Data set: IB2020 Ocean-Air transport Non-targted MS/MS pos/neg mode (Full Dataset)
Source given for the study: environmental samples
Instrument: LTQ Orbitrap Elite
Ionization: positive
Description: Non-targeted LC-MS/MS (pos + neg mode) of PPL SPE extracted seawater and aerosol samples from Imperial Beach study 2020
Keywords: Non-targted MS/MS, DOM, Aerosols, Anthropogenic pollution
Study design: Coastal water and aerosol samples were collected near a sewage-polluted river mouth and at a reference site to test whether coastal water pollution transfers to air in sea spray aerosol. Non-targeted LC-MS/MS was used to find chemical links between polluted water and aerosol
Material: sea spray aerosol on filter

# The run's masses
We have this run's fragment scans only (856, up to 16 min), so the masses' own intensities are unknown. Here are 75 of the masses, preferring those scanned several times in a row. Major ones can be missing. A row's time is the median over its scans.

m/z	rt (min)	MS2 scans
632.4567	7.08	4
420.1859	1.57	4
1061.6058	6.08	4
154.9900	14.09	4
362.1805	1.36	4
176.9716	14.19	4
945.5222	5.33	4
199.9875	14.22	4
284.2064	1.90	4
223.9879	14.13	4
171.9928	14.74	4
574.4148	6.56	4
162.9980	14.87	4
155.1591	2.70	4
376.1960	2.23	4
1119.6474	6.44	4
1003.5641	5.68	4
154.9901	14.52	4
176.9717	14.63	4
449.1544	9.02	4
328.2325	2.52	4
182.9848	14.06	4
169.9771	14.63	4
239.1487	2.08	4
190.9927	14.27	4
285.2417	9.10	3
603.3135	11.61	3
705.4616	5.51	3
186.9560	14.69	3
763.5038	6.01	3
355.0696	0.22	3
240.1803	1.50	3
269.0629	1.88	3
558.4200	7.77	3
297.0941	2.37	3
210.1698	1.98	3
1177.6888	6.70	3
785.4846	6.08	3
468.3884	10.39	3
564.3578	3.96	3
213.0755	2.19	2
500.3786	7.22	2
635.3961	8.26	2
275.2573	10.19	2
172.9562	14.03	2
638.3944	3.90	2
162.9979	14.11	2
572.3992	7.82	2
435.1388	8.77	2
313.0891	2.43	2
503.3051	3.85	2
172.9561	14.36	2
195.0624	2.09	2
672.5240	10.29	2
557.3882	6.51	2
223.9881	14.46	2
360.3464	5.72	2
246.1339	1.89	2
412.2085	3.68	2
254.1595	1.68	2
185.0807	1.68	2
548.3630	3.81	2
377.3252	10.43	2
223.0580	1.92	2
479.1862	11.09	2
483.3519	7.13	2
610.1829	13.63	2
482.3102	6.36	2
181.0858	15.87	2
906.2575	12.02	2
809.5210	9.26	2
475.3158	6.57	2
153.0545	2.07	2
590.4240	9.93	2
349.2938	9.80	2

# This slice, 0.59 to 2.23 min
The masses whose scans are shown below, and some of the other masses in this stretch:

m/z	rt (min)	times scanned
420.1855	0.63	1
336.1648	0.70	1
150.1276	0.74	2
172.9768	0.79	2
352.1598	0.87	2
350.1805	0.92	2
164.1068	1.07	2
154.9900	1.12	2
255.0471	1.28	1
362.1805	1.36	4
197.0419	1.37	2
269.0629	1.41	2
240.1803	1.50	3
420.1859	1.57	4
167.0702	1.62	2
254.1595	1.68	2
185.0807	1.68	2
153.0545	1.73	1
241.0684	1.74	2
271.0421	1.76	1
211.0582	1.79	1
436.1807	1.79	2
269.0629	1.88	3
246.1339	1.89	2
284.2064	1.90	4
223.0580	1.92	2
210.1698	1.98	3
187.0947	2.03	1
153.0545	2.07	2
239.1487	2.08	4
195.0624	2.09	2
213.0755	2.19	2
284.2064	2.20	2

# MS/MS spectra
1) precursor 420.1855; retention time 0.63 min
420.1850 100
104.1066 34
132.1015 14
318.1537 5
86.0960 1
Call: Formula only (level 4): ion C18H30NO10+; adduct uncertain.
Assigned peaks:
  420.1850 precursor
  318.1537 C14H24NO7+

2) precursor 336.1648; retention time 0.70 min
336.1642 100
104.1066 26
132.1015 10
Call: Small ions: 132.1015 C6H14NO2+, 104.1066 C5H14NO+. Formula candidates: C14H26NO8+ 0.56.

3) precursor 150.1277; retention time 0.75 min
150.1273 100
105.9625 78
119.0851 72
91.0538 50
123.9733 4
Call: Best ion formula, uncertain: C10H16N+. (p = 0.88). Class: Benzene and substituted derivatives. This scan alone may not settle the call.
Assigned peaks:
  150.1273 precursor
  119.0851 C9H11+ (loss of CH5N)
  91.0538 C7H7+ (loss of C3H9N)

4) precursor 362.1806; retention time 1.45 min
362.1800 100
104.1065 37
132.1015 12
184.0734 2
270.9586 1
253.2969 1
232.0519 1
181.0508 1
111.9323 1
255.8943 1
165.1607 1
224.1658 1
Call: Small ions: 132.1015 C6H14NO2+, 104.1065 C5H14NO+. Formula candidates: C16H28NO8+ 0.27.

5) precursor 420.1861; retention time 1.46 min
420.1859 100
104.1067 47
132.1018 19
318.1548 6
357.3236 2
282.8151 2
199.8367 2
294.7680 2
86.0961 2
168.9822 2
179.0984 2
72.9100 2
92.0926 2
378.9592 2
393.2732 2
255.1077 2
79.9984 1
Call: Small ions: 132.1018 C6H14NO2+, 104.1067 C5H14NO+.

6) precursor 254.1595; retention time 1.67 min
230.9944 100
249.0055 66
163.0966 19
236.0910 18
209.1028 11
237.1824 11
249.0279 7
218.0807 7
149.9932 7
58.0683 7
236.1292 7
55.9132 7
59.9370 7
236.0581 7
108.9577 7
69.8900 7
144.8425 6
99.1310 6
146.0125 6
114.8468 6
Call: Composition C10H24NO6+; not identified further. This scan alone may not settle the call.

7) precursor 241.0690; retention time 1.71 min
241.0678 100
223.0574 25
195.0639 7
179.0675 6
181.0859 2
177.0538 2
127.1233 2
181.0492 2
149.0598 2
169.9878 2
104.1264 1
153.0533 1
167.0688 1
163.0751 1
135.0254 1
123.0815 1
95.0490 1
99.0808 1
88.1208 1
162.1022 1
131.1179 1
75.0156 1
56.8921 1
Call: Mass differences fit H2O to 223.0574, CH2O2 to 195.0639.

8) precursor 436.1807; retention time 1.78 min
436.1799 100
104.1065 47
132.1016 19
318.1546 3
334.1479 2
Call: Formula candidates: C18H30NO11+ 0.73. Assuming C18H30NO11+: assigned ions: 334.1479 C14H24NO8+, 318.1546 C14H24NO7+.

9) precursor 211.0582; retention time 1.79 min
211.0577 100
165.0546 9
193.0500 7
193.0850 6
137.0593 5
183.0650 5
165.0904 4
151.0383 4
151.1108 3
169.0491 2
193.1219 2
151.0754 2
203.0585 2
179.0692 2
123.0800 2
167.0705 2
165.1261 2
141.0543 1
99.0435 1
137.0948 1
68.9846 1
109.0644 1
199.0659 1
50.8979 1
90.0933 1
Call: Small ions: 169.0491 C8H9O4+, 151.0754 C9H11O2+, 141.0543 C7H9O3+, 137.0593 C8H9O2+, 123.0800 C8H11O+, 109.0644 C7H9O+, 99.0435 C5H7O2+.

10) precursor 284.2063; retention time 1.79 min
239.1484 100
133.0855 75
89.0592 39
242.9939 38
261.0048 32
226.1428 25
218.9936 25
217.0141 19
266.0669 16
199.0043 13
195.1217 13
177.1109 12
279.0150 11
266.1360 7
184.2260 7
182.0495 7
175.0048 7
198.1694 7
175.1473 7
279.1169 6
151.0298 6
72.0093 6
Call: Ion C12H30NO6+, likely [M+NH4]+ of C12H26O6; structure open. (p = 0.86). Class: Organooxygen compounds. This scan alone may not settle the call.
Assigned peaks:
  239.1484 C10H23O6+ (loss of C2H7N)
  195.1217 C8H19O5+ (loss of C4H11NO)
  133.0855 C6H13O3+
  89.0592 C4H9O2+
Chance of each structure for C12H26O6 [M+NH4]+:
  0.49 3,6,9,12,15-Pentaoxaheptadecan-1-ol, CCOCCOCCOCCOCCOCCO
  0.51 none of these

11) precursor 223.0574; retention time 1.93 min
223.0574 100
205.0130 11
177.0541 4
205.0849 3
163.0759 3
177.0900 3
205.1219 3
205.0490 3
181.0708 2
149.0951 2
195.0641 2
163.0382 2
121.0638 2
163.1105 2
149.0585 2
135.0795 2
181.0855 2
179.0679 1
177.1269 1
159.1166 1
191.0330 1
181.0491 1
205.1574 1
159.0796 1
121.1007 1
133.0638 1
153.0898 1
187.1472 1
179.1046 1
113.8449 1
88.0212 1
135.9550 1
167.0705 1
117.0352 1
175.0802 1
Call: Composition C9H12NaO5+; not identified further. Another ion of the same compound would help confirm this.

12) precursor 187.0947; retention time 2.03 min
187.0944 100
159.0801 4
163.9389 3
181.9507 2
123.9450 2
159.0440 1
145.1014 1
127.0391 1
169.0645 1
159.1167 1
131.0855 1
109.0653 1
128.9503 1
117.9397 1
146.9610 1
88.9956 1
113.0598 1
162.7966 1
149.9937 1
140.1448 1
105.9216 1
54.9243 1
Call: Small ions: 113.0598 C6H9O2+.

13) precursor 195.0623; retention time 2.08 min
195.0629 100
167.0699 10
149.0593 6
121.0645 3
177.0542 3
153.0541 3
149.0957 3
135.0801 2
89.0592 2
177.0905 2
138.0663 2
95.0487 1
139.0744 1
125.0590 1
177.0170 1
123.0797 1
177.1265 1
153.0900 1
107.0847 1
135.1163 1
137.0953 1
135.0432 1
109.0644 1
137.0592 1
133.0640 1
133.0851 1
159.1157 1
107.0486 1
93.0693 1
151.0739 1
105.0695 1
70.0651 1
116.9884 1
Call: Best ion formula, uncertain: C8H12NaO4+. This spectrum alone may not be enough to confirm it.

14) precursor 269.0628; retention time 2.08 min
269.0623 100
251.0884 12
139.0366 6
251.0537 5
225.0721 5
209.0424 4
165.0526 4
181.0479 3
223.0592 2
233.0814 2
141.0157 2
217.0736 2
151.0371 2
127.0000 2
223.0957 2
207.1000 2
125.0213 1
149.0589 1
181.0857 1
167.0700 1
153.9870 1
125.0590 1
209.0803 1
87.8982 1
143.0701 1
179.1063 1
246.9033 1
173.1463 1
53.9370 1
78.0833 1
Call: Ion C10H14NaO7+, likely [M+Na]+ of C10H14O7; structure open.

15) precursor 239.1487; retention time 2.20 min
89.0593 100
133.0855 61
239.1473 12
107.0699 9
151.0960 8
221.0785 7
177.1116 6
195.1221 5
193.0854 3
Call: Composition C10H23O6+; not identified further. (p = 1.00). Class: Organooxygen compounds. Possibly formed in the source.
Assigned peaks:
  239.1473 precursor
  195.1221 C8H19O5+ (loss of C2H4O)
  177.1116 C8H17O4+ (loss of C2H6O2)
  151.0960 C6H15O4+ (loss of C4H8O2)
  133.0855 C6H13O3+
  107.0699 C4H11O3+
  89.0593 C4H9O2+

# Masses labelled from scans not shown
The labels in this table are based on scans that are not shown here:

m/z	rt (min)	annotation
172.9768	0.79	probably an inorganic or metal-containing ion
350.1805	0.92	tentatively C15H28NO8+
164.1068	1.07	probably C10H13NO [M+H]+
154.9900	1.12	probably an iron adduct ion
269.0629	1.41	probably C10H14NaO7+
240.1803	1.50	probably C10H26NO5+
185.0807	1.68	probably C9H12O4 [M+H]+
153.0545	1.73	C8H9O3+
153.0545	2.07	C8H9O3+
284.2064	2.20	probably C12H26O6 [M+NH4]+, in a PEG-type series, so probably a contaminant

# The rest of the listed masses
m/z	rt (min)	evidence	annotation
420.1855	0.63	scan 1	C18H30NO10+
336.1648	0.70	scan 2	no label
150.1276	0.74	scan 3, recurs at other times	tentatively C10H16N+ (perhaps background, or a peak's tail)
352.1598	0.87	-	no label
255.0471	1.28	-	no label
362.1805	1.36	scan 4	no label
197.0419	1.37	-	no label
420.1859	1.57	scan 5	no label
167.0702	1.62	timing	probably [M+H-H2O]+ of the molecule that gives 185.0807 (C9H12O4)
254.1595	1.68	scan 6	probably C10H24NO6+
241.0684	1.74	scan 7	no label
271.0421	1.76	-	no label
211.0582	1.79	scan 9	no label
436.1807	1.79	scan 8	no label
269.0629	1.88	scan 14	probably C10H14O7 [M+Na]+
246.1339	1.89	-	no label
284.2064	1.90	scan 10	probably C12H26O6 [M+NH4]+
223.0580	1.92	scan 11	probably C9H12NaO5+
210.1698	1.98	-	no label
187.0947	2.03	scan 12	no label
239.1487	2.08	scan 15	C10H23O6+, in a PEG-type series, so probably a contaminant
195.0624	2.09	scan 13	tentatively C8H12NaO4+
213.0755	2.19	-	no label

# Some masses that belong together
- At 1.68 min, 2 masses probably come from one molecule, C9H12O4: 185.0807 [M+H]+ and 167.0702 [M+H-H2O]+.